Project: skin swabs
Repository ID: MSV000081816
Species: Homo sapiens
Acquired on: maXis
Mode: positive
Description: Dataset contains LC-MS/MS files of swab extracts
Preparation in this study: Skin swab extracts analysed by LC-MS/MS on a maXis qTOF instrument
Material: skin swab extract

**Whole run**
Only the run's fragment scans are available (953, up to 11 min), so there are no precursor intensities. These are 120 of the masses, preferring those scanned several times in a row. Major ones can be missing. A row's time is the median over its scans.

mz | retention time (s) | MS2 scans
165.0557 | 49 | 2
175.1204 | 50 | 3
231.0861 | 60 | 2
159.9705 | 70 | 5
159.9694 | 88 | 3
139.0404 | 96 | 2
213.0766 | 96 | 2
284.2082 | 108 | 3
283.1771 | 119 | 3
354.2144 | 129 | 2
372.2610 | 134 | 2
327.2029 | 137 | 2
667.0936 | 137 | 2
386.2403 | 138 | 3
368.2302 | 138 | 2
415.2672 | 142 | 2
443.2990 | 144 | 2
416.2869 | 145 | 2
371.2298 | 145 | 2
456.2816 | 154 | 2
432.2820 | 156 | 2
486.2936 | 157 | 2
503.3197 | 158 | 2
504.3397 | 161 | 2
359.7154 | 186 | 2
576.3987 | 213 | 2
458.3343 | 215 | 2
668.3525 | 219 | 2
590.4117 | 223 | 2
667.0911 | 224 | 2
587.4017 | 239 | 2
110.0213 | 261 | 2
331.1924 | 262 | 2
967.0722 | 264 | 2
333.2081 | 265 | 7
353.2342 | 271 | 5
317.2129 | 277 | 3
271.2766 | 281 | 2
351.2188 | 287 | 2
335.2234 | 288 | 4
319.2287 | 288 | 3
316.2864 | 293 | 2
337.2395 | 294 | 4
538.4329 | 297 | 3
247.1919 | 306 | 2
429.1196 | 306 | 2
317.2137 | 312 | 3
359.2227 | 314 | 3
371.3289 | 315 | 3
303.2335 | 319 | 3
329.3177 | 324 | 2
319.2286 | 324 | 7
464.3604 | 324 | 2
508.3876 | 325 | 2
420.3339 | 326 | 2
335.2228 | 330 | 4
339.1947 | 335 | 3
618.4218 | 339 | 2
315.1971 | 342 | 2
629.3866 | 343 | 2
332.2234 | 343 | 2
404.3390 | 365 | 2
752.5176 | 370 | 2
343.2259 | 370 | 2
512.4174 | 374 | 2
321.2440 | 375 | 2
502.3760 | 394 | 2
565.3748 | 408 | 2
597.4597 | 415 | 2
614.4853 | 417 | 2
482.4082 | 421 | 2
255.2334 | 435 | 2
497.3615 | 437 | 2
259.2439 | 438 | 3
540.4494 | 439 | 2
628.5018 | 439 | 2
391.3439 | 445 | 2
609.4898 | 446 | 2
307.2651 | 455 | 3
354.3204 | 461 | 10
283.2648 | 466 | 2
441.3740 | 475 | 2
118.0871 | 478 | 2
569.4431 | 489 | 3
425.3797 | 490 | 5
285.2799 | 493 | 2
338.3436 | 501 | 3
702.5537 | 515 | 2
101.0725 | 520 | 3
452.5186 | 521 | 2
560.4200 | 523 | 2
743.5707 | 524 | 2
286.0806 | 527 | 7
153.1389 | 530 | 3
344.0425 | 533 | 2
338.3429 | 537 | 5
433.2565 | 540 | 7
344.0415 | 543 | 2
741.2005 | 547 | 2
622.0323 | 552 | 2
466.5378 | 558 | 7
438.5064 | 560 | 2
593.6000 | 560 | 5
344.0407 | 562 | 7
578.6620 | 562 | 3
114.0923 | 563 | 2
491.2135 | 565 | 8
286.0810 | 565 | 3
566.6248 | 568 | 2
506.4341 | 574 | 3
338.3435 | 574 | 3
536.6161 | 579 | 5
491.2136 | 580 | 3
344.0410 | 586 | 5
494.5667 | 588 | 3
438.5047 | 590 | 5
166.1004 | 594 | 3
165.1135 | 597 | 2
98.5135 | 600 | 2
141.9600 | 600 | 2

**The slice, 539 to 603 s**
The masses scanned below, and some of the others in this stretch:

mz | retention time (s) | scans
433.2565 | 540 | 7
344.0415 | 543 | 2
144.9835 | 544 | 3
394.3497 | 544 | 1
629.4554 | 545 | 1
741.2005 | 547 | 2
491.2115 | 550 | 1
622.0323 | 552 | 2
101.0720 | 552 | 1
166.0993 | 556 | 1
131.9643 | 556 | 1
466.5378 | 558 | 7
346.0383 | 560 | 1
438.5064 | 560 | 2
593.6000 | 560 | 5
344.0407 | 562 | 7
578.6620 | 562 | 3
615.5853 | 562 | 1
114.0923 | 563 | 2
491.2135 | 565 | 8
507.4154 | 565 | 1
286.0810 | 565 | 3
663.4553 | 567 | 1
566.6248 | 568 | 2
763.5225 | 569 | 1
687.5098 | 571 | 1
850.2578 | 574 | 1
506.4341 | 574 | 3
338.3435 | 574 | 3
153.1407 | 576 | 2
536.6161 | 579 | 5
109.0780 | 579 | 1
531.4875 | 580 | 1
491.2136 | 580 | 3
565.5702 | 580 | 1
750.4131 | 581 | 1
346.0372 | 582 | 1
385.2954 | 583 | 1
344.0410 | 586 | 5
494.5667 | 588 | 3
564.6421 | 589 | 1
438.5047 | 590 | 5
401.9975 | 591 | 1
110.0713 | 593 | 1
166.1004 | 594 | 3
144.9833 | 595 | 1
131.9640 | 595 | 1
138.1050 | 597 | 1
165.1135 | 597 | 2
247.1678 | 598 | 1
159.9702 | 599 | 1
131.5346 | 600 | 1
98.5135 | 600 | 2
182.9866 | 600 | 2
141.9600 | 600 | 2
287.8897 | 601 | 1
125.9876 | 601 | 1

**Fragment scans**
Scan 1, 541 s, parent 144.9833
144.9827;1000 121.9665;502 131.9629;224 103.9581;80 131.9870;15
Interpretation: Likely chromium adduct ion: CrC2H7NO3+.

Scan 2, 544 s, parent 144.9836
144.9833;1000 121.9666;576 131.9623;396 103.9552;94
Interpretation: Ion formula probably C5H2N2NaS+. A better scan would help confirm this.

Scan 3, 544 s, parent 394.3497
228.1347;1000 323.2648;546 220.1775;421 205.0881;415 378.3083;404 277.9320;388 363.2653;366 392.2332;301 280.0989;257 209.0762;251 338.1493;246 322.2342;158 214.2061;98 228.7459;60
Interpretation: Ion formula probably C28H44N+. A better scan would help confirm this.

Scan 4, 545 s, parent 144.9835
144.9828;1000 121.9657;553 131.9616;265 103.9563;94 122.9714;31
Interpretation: Ion formula probably C5H2N2NaS+. A better scan would help confirm this.

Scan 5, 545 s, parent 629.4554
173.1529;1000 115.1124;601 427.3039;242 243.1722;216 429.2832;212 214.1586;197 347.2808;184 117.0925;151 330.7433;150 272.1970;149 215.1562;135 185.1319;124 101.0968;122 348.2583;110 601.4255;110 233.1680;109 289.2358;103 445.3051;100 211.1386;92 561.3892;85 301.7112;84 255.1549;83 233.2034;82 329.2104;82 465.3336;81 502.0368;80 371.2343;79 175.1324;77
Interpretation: Precursor loses C2H4 to 601.4255. Fragments with one fitting formula: 117.0925 C6H13O2+. No confident formula. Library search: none.

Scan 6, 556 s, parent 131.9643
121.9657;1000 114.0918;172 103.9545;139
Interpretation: Likely inorganic or metal-containing ion. A better scan would help confirm this.

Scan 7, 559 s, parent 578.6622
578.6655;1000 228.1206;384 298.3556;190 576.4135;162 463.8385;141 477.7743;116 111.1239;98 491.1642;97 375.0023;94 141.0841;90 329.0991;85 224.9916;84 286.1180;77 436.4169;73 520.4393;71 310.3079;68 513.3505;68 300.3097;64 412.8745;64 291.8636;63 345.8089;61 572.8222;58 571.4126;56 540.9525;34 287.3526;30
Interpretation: Ion formula probably C40H84N+. A better scan would help confirm this.

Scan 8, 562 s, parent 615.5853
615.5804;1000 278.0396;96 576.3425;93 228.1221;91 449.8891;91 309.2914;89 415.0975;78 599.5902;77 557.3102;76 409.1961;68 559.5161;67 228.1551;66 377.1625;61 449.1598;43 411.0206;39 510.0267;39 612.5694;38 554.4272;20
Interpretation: Ion formula probably C38H76N2NaO2+. Another ion of the same compound would help confirm this.

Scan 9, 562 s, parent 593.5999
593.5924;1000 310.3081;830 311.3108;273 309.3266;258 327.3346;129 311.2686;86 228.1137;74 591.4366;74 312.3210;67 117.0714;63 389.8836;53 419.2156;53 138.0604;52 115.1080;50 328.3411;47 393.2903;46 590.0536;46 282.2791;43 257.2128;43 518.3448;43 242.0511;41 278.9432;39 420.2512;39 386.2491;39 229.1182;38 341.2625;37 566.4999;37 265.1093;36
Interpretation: Tentatively CCCCCCCCCCCCCCCCCC(=O)NCCNC(=O)CCCCCCCCCCCCCCCCC or a related isomer (C38H76N2O2, [M+H]+).
Assigned peaks:
- 593.5924 C38H77N2O2+ precursor
- 327.3346 C20H43N2O+
- 311.2686 C18H35N2O2+
- 310.3081 C20H40NO+
- 309.3266 C20H41N2+
- 282.2791 C18H36NO+
- 117.0714 C9H9+

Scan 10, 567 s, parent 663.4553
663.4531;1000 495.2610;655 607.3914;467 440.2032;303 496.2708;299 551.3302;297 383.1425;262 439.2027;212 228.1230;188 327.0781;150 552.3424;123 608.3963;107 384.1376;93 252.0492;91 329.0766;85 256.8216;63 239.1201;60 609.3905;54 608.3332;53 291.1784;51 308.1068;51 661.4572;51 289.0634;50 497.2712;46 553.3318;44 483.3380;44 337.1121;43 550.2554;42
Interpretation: [M+H]+ of C42H63O4P, probably Tris(2,4-di-tert-butylphenyl)phosphate, CC(C)(C)c1ccc(OP(=O)(Oc2ccc(C(C)(C)C)cc2C(C)(C)C)Oc2ccc(C(C)(C)C)cc2C(C)(C)C)c(C(C)(C)C)c1. Class: Organic phosphoric acids and derivatives.
Structure candidates for C42H63O4P [M+H]+, most likely first:
- Tris(2,4-di-tert-butylphenyl)phosphate, CC(C)(C)c1ccc(OP(=O)(Oc2ccc(C(C)(C)C)cc2C(C)(C)C)Oc2ccc(C(C)(C)C)cc2C(C)(C)C)c(C(C)(C)C)c1: 79%
- something else: 21%
Assigned peaks:
- 663.4531 C42H64O4P+ precursor
- 607.3914 C38H56O4P+ (C4H8 lost)
- 551.3302 C34H48O4P+
- 495.2610 C30H40O4P+
- 439.2027 C26H32O4P+
- 383.1425 C22H24O4P+

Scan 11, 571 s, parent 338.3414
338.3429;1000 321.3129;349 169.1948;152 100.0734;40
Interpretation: Ion formula C22H44NO+; adduct and structure open.
Assigned peaks:
- 338.3429 C22H44NO+ precursor
- 321.3129 C22H41O+ (NH3 lost)
- 169.1948 C12H25+

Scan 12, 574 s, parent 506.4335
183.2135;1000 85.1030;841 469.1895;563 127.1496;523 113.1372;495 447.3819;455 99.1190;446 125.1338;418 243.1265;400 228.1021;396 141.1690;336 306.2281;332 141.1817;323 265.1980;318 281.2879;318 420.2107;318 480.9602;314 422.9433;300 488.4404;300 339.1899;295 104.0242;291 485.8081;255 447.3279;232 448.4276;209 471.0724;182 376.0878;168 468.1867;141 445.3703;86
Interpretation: Fragments with one fitting formula: 127.1496 C9H19+, 125.1338 C9H17+. No confident formula. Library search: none.

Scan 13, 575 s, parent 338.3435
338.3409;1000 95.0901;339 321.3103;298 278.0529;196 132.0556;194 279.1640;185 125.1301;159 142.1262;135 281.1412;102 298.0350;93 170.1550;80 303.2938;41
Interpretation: Ion formula probably C22H44NO+. Some main peaks are unassigned, so the spectrum may be mixed.

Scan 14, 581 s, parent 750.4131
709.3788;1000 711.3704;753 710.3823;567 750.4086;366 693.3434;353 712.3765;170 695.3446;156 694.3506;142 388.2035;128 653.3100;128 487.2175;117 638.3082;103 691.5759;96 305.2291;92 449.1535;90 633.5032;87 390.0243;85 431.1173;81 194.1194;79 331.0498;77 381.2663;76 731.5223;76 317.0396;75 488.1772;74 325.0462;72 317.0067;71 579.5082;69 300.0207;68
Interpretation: Precursor loses C4H8 to 694.3506. Candidate ion formulas, none certain: C50H56NO5+ 0.18. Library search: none.

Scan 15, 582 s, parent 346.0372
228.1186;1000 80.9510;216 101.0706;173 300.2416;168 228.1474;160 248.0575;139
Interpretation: Precursor loses H3PO4 to 248.0575. Fragments with one fitting formula: 101.0706 C4H9N2O+. No confident formula. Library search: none.

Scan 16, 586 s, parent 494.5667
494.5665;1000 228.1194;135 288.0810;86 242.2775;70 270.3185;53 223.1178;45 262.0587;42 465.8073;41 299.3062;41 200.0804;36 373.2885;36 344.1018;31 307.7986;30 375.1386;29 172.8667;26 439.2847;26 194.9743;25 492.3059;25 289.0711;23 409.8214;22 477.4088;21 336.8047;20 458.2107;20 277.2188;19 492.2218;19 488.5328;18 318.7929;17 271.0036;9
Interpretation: Ion formula probably C34H72N+. A better scan would help confirm this.

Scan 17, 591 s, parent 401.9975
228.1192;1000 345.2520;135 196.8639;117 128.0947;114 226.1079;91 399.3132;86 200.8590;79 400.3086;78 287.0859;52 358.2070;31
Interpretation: Candidate ion formulas, none certain: C13H16BrF2KN3O2+ 0.92. Top candidate: [M+K]+ of C13H16BrF2N3O2. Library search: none.

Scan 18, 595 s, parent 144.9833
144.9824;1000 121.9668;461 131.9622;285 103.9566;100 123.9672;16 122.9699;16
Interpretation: Likely chromium adduct ion: CrC2H7NO3+.

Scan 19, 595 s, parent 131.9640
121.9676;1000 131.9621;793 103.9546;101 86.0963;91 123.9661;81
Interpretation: Likely inorganic or metal-containing ion. A better scan would help confirm this.

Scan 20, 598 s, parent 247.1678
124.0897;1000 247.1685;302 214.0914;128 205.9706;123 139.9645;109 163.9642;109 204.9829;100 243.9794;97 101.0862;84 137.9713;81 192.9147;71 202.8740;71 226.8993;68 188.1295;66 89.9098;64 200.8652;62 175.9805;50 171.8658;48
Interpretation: Ion formula C12H19N6+; adduct and structure open. A better scan would help confirm this. Some main peaks are unassigned, so the spectrum may be mixed.

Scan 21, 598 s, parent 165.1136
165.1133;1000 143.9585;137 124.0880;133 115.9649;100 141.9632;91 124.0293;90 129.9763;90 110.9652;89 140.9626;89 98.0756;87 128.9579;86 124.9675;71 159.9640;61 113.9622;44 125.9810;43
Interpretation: Ion formula probably C8H13N4+. A better scan would help confirm this.

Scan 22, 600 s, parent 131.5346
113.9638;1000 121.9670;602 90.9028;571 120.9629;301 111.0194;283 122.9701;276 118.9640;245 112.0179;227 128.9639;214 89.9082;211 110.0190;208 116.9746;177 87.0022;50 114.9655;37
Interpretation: Likely inorganic or metal-containing ion. A better scan would help confirm this.

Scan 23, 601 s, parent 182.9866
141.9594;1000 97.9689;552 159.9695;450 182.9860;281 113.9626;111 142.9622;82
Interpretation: Likely inorganic or metal-containing ion.

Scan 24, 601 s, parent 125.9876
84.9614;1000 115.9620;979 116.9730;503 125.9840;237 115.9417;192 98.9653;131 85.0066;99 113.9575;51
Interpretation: Likely inorganic or metal-containing ion. A better scan would help confirm this.

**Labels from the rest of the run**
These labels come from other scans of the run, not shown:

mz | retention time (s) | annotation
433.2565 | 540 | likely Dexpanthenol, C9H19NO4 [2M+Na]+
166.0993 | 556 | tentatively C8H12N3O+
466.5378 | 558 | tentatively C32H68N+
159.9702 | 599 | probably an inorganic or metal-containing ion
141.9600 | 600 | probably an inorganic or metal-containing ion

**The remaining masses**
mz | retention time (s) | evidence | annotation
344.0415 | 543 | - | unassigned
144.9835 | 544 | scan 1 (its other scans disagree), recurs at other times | probably a chromium adduct ion (perhaps background, or a peak's tail)
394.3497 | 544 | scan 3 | tentatively C28H44N+
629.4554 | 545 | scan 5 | unassigned
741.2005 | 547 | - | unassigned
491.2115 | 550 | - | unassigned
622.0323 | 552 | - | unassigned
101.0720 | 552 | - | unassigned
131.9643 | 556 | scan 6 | probably an inorganic or metal-containing ion
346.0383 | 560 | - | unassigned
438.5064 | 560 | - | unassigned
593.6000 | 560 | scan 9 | tentatively CCCCCCCCCCCCCCCCCC(=O)NCCNC(=O)CCCCCCCCCCCCCCCCC or an isomer, C38H76N2O2 [M+H]+, usually a lab contaminant
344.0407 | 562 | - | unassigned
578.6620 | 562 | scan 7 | tentatively C40H84N+
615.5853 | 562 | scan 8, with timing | probably [M+Na]+ of the molecule that gives 593.6000 (C38H76N2O2), usually a lab contaminant
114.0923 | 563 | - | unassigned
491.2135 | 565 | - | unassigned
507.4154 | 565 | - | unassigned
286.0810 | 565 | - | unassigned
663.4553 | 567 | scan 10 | likely Tris(2,4-di-tert-butylphenyl)phosphate, C42H63O4P [M+H]+, usually a lab contaminant
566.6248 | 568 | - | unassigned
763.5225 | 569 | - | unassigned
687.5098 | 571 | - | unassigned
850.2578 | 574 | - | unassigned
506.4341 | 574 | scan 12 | unassigned
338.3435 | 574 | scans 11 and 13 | C22H44NO+
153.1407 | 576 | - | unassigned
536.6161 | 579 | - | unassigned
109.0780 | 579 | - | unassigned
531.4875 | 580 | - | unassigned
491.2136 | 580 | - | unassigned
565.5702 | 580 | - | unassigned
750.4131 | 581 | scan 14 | unassigned
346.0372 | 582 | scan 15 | unassigned
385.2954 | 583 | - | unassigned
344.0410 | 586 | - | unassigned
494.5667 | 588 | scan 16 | tentatively C34H72N+
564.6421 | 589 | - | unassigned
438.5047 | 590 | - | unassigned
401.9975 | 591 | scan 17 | unassigned
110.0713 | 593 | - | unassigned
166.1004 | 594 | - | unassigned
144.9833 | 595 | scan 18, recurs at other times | probably a chromium adduct ion (perhaps background, or a peak's tail)
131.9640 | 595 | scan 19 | probably an inorganic or metal-containing ion
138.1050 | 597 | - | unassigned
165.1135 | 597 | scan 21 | tentatively C8H13N4+
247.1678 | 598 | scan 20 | probably C12H19N6+ (the spectrum may be mixed)
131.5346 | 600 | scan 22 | probably an inorganic or metal-containing ion
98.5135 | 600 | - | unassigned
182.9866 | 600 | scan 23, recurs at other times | probably an inorganic or metal-containing ion (perhaps background, or a peak's tail)
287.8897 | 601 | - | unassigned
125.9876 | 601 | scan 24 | probably an inorganic or metal-containing ion

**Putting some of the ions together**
- At 560 s, 2 masses probably come from one molecule, tentatively CCCCCCCCCCCCCCCCCC(=O)NCCNC(=O)CCCCCCCCCCCCCCCCC or an isomer (C38H76N2O2), usually a lab contaminant: 593.6000 [M+H]+ and 615.5853 [M+Na]+.